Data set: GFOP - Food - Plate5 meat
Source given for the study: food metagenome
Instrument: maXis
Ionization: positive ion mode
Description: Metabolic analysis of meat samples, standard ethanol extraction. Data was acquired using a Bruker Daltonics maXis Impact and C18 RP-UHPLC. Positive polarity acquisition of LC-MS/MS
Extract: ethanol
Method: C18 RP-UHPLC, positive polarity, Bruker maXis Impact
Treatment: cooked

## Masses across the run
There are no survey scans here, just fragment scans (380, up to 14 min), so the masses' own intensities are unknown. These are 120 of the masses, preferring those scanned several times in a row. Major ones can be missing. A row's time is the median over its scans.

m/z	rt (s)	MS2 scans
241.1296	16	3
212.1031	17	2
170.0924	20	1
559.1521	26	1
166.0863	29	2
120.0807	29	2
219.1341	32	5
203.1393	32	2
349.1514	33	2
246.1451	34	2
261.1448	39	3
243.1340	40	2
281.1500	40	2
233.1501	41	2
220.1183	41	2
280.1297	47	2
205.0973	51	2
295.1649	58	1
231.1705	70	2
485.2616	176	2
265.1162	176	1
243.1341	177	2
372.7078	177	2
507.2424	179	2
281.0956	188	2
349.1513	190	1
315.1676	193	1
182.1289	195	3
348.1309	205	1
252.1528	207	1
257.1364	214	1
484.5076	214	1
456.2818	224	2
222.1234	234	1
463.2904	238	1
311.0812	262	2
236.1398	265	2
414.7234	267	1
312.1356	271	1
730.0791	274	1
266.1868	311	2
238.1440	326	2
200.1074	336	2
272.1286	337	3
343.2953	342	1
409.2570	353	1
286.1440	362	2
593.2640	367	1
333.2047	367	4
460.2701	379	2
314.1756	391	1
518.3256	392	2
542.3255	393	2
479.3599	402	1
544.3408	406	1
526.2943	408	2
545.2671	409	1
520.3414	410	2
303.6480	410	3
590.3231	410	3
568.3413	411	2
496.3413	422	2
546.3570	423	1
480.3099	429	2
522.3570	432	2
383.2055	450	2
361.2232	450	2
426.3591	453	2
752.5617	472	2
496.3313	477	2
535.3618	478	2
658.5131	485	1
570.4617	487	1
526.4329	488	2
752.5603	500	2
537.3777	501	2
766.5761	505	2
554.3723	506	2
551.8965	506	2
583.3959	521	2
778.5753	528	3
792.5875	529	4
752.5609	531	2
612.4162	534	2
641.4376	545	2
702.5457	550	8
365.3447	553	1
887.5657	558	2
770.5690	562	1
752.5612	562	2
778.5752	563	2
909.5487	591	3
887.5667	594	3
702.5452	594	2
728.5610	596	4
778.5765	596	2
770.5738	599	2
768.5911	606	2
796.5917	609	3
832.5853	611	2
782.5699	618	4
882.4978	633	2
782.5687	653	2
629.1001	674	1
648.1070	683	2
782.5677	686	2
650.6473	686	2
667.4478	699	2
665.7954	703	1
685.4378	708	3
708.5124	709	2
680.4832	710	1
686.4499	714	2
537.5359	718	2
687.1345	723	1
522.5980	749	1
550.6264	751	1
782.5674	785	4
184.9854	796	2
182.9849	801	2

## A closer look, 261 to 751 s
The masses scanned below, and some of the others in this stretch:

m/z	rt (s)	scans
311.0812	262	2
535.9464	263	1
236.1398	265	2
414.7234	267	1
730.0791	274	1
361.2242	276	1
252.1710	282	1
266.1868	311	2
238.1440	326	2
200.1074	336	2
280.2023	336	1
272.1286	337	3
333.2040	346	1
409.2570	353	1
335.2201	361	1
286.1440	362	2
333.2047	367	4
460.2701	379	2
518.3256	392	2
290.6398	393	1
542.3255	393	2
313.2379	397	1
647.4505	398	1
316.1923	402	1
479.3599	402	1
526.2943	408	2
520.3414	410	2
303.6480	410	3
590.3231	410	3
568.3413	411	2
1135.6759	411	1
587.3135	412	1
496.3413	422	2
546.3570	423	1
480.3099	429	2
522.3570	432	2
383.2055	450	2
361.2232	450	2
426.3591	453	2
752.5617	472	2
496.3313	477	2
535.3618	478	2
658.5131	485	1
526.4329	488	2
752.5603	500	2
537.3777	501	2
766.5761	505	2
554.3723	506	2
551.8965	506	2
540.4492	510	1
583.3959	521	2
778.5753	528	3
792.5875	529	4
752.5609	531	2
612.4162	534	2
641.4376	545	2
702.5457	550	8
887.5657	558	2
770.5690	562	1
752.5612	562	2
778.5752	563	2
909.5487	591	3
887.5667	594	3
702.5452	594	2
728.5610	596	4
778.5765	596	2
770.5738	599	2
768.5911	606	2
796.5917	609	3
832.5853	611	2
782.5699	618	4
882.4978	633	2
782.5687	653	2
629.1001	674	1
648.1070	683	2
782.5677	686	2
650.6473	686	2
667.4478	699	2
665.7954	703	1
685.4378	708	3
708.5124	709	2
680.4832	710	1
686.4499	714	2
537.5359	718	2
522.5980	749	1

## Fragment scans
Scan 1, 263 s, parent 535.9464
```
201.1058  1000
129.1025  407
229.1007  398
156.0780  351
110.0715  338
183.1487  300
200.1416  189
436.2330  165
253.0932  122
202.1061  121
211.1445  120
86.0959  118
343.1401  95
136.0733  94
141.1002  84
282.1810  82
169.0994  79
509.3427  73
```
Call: By mass alone: 129.1025 C6H13N2O+, 110.0715 C5H8N3+. Possible markers: 110.0715 (histidine immonium).

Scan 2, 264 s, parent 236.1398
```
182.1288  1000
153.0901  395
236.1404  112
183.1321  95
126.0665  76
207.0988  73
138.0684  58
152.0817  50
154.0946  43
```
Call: Ranked ion formulas (unconfirmed): C12H18N3O2+ 0.71. By mass alone: 126.0665 C5H8N3O+.

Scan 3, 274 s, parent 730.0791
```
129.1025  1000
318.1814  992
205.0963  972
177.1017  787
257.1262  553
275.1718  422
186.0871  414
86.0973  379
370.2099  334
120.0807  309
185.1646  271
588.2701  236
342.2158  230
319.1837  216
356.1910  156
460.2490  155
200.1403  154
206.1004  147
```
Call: By mass alone: 129.1025 C6H13N2O+, 120.0807 C8H10N+. Possible markers: 120.0807 (phenylalanine immonium).

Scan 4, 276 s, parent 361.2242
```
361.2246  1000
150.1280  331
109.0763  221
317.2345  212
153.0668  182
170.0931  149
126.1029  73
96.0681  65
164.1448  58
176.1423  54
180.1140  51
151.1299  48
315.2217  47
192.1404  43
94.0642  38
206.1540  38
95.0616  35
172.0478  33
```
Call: Ranked ion formulas (unconfirmed): C19H29N4O3+ 0.69. If right, neutral C19H28N4O3, [M+H]+. Mass differences fit CO2 to 317.2345. By mass alone: 150.1280 C10H16N+, 126.1029 C6H12N3+, 109.0763 C6H9N2+.

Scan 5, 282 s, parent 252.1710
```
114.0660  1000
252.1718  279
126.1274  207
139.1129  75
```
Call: Ranked ion formulas (unconfirmed): C13H22N3O2+ 0.41. By mass alone: 126.1274 C8H16N+, 114.0660 C4H8N3O+.

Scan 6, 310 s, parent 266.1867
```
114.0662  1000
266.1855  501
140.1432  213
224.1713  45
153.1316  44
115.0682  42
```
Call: Ranked ion formulas (unconfirmed): C14H24N3O2+ 0.32. By mass alone: 140.1432 C9H18N+, 114.0662 C4H8N3O+.

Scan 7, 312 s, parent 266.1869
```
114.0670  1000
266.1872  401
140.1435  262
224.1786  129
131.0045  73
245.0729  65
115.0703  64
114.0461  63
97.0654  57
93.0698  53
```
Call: By mass alone: 140.1435 C9H18N+, 97.0654 C6H9O+, 93.0698 C7H9+.

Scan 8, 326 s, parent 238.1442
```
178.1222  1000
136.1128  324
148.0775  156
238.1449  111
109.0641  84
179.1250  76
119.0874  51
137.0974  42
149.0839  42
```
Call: Likely formula C13H19NO3 ([M+H]+, ion C13H20NO3+).

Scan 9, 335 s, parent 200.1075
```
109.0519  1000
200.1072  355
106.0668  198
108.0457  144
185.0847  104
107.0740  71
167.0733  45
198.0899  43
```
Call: Likely formula C13H13NO ([M+H]+, ion C13H14NO+). Class: Benzene and substituted derivatives. A better scan would help confirm this.

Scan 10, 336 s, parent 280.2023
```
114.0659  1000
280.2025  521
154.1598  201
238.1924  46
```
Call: Ranked ion formulas (unconfirmed): C15H26N3O2+ 0.26. By mass alone: 114.0659 C4H8N3O+.

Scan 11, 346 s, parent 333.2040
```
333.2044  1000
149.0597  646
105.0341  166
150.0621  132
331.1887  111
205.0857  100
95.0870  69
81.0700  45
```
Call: Ranked ion formulas (unconfirmed): C18H30NaO4+ 0.11. By mass alone: 81.0700 C6H9+.

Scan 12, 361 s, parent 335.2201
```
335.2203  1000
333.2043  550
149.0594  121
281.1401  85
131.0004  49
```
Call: Likely formula C18H32O4 ([M+Na]+, ion C18H32NaO4+).

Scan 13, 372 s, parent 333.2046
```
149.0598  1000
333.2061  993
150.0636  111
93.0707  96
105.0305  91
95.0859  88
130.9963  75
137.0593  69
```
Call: Ranked ion formulas (unconfirmed): C18H30NaO4+ 0.15. By mass alone: 95.0859 C7H11+.

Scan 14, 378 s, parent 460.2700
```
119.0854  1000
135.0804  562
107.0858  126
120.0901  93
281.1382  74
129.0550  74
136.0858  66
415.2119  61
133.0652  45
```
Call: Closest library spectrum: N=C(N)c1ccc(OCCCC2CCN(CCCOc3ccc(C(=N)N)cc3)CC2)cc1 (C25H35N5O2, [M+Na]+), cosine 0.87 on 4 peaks; too weak to name it. Ranked ion formulas (unconfirmed): C26H38NO6+ 0.85. By mass alone: 135.0804 C9H11O+, 129.0550 C6H9O3+, 119.0854 C9H11+, 107.0858 C8H11+.

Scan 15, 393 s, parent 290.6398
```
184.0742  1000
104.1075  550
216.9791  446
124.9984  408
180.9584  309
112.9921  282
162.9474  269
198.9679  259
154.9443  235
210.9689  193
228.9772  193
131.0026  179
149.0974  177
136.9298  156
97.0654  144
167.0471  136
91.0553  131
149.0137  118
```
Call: Unknown.

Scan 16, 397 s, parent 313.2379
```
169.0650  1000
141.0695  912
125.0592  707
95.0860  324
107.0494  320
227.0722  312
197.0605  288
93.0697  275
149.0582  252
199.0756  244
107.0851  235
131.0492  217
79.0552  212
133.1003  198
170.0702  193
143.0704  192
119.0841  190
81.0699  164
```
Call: Composition C18H33O4+; not identified further.

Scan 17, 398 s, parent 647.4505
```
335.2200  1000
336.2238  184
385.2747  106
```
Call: Tentative composition C36H64NaO8+.

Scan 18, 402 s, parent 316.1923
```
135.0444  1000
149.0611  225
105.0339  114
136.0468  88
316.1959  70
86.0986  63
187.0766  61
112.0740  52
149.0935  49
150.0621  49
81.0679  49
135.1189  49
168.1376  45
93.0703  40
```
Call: Ranked ion formulas (unconfirmed): C19H26NO3+ 0.37.

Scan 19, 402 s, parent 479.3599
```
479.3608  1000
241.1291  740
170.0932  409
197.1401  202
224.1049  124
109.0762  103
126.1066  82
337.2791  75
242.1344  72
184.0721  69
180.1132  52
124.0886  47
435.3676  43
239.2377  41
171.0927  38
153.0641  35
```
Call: [M+H]+ of C26H46N4O4; probably CCCCCCCCCCCCCCCC(=O)NCCC(=O)NC(Cc1cncn1C)C(=O)O or a near isomer. Class: Carboxylic acids and derivatives.

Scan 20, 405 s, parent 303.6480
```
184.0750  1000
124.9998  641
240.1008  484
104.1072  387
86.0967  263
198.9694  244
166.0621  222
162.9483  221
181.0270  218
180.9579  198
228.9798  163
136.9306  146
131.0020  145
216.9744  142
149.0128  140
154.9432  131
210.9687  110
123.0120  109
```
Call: By mass alone: 86.0967 C5H12N+.

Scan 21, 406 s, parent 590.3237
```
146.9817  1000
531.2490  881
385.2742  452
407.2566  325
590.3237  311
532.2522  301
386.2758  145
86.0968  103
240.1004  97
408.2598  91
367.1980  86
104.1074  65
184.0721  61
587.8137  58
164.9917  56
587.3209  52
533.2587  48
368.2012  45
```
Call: A weak lead: LPC 22:6, C30H50NO7P, [M+Na]+.

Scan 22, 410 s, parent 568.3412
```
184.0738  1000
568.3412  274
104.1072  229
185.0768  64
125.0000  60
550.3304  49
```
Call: Appears at about the same time as scan 21, and the two masses fit one molecule, C30H50NO7P, as [M+Na]+ there and [M+H]+ here. LPC 22:6, C30H50NO7P, [M+H]+; lysophosphatidylcholine by its class-specific fragments.

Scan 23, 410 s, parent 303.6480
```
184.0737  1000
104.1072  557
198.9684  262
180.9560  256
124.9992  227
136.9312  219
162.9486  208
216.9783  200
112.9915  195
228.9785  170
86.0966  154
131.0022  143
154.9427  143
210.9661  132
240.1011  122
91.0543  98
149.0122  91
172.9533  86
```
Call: By mass alone: 91.0543 C7H7+, 86.0966 C5H12N+.

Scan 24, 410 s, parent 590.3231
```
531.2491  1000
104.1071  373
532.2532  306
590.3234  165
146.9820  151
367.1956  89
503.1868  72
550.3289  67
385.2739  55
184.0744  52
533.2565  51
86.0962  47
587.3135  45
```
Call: Appears at about the same time as scan 22, and together they fit one molecule, C30H50NO7P, as [M+H]+ there and [M+Na]+ here. A weak lead: LPC 22:6, C30H50NO7P, [M+Na]+.

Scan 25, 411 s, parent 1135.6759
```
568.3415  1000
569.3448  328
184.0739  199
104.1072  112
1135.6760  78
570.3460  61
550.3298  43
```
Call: Appears at about the same time as scan 22, and the two masses fit one molecule, C30H50NO7P, as [M+H]+ there and [2M+H]+ here. So this ion is probably C60H101N2O14P2+.

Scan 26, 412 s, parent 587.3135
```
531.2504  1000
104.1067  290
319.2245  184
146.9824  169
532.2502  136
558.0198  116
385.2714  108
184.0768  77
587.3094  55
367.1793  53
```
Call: Mass differences fit C4H8 to 531.2504. By mass alone: 104.1067 C5H14NO+. Possible markers: 104.1067 (choline).

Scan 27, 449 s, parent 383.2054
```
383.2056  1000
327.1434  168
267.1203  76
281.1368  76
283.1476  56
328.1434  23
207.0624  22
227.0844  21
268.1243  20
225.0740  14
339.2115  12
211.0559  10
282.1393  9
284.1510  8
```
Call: Composition C18H32NaO7+; not identified further. A better scan would help confirm this.

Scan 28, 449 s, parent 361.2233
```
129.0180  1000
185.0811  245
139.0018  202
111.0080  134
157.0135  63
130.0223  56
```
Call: Level 2: Tributyl citrate | C18H32O7 | [M+H]+ | C(CCC)OC(=O)C(O)(CC(=O)OCCCC)CC(=O)OCCCC

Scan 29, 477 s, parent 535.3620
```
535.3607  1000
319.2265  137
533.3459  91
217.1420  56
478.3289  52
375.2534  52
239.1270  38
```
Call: Tentative composition C29H52NaO7+.

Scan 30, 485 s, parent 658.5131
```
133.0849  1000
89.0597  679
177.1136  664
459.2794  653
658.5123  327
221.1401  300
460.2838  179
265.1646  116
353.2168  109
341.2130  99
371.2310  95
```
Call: Tentative composition C33H72NO11+. A better scan would help confirm this.

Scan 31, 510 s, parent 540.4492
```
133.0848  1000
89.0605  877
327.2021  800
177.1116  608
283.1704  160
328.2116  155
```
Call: Composition C28H62NO8+; not identified further. Class: Organooxygen compounds.

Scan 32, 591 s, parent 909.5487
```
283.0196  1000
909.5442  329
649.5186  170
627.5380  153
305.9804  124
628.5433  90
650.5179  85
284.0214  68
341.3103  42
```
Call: A weak lead: PI 38:4, C47H83O13P, [M+Na]+.

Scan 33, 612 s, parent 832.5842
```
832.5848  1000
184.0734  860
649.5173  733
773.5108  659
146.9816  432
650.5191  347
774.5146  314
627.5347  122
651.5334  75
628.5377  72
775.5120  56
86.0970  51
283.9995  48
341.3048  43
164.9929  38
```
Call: Tentative composition C46H84NNaO8P+. Class: Glycerophospholipids.

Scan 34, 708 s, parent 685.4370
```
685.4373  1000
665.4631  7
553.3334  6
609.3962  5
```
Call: Tentative composition C42H63NaO4P+. This ion alone may not settle the call.

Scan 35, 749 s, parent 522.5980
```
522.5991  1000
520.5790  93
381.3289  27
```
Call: Composition C36H76N+; not identified further. A better scan would help confirm this.

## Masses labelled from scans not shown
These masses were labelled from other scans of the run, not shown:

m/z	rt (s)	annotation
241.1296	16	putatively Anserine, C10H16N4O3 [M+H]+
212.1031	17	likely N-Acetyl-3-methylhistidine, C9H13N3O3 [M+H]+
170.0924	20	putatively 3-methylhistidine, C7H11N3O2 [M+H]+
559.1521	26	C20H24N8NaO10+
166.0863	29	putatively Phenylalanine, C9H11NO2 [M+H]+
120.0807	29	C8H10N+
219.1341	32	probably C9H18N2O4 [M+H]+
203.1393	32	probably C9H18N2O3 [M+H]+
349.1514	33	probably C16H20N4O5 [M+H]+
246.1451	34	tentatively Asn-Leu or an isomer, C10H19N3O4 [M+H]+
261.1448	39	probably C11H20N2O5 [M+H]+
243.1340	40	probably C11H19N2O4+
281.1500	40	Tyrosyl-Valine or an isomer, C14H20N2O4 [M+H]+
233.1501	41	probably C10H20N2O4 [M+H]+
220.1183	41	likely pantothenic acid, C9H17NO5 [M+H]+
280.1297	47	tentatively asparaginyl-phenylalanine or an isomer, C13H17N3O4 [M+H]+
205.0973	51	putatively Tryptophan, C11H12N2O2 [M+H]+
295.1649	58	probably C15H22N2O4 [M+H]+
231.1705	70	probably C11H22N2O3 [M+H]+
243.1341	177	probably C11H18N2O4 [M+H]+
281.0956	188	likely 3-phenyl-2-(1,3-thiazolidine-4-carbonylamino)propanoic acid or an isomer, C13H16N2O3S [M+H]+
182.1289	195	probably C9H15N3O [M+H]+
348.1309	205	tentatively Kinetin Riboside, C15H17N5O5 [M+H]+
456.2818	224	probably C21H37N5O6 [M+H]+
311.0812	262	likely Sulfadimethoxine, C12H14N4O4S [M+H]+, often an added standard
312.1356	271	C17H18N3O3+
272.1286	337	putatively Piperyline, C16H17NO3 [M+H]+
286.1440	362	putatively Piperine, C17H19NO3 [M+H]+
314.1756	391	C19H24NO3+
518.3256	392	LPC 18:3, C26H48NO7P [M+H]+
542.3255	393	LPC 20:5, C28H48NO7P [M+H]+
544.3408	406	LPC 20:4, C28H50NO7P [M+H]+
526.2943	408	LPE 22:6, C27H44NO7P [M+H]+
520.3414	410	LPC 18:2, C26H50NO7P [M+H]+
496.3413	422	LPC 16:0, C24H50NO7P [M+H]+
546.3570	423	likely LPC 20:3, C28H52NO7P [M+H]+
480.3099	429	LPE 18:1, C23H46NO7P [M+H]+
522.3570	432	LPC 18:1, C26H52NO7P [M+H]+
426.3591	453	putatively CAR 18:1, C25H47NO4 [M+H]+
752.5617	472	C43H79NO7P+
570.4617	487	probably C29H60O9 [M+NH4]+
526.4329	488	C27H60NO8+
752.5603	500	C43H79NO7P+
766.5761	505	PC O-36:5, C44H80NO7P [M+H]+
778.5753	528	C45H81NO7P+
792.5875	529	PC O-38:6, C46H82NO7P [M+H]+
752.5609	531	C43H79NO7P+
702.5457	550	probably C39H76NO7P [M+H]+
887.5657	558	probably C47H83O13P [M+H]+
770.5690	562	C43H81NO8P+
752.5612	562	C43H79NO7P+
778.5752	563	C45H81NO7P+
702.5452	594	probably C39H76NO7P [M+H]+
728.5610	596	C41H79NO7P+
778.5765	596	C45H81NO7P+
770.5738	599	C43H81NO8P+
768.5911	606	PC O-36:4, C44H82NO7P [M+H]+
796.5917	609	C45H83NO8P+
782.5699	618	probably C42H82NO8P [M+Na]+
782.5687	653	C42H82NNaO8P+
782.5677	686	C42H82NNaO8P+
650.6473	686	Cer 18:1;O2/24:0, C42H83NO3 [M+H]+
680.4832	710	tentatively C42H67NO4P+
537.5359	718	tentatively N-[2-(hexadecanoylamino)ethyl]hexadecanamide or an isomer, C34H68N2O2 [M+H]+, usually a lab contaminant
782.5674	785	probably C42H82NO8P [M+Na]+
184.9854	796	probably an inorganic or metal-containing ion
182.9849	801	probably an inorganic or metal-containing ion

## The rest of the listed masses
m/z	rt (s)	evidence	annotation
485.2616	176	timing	probably [2M+H]+ of the molecule that gives 243.1341 (C11H18N2O4)
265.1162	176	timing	probably [M+Na]+ of the molecule that gives 243.1341 (C11H18N2O4)
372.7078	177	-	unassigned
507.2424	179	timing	probably [2M+Na]+ of the molecule that gives 243.1341 (C11H18N2O4)
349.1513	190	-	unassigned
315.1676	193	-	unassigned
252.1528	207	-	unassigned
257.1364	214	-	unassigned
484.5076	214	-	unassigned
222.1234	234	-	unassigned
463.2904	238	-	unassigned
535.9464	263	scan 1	unassigned
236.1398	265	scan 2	unassigned
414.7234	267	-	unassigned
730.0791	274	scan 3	unassigned
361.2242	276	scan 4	unassigned
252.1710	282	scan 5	unassigned
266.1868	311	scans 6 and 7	unassigned
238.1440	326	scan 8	probably C13H19NO3 [M+H]+
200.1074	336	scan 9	probably C13H13NO [M+H]+
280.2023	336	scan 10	unassigned
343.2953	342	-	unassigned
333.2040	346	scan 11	unassigned
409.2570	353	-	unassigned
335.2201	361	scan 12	probably C18H32O4 [M+Na]+
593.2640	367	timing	probably [2M+Na]+ of the molecule that gives 286.1440 (putatively Piperine)
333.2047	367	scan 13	unassigned
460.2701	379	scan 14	unassigned
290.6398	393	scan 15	unassigned
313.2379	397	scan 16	C18H33O4+
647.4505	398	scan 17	tentatively C36H64NaO8+
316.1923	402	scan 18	unassigned
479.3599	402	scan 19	likely CCCCCCCCCCCCCCCC(=O)NCCC(=O)NC(Cc1cncn1C)C(=O)O or an isomer, C26H46N4O4 [M+H]+
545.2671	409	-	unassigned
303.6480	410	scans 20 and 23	unassigned
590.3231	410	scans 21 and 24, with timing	probably [M+Na]+ of the molecule that gives 568.3413 (LPC 22:6)
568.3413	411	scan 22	LPC 22:6, C30H50NO7P [M+H]+
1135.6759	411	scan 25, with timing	probably [2M+H]+ of the molecule that gives 568.3413 (LPC 22:6)
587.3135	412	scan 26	unassigned
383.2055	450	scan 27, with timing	probably [M+Na]+ of the molecule that gives 361.2232 (putatively Tributyl citrate), usually a lab contaminant
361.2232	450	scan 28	putatively Tributyl citrate, C18H32O7 [M+H]+, usually a lab contaminant
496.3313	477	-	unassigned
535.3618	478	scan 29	tentatively C29H52NaO7+
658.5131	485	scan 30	tentatively C33H72NO11+
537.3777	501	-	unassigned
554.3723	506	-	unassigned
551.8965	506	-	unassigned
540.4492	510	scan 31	C28H62NO8+
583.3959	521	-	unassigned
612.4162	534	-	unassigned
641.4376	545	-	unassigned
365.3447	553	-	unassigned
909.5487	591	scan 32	tentatively PI 38:4, C47H83O13P [M+Na]+
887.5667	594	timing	probably [M+H]+ of the molecule that gives 909.5487 (tentatively PI 38:4)
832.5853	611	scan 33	tentatively C46H84NNaO8P+
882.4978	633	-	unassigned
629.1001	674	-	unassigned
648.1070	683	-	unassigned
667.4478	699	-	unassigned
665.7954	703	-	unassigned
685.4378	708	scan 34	tentatively C42H63NaO4P+
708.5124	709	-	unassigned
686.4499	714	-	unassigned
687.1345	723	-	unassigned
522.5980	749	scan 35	probably C36H76N+
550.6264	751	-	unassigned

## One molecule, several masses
- At 177 s, 4 masses probably come from one molecule, C11H18N2O4: 243.1341 [M+H]+, 265.1162 [M+Na]+, 485.2616 [2M+H]+ and 507.2424 [2M+Na]+.
- At 362 s, 2 masses probably come from one molecule, putatively Piperine (C17H19NO3): 286.1440 [M+H]+ and 593.2640 [2M+Na]+.
- At 411 s, 3 masses probably come from one molecule, LPC 22:6 (C30H50NO7P): 568.3413 [M+H]+, 590.3231 [M+Na]+ and 1135.6759 [2M+H]+.
- At 450 s, 2 masses probably come from one molecule, putatively Tributyl citrate (C18H32O7), usually a lab contaminant: 361.2232 [M+H]+ and 383.2055 [M+Na]+.
- At 591 s, 2 masses probably come from one molecule, tentatively PI 38:4 (C47H83O13P): 909.5487 [M+Na]+ and 887.5667 [M+H]+.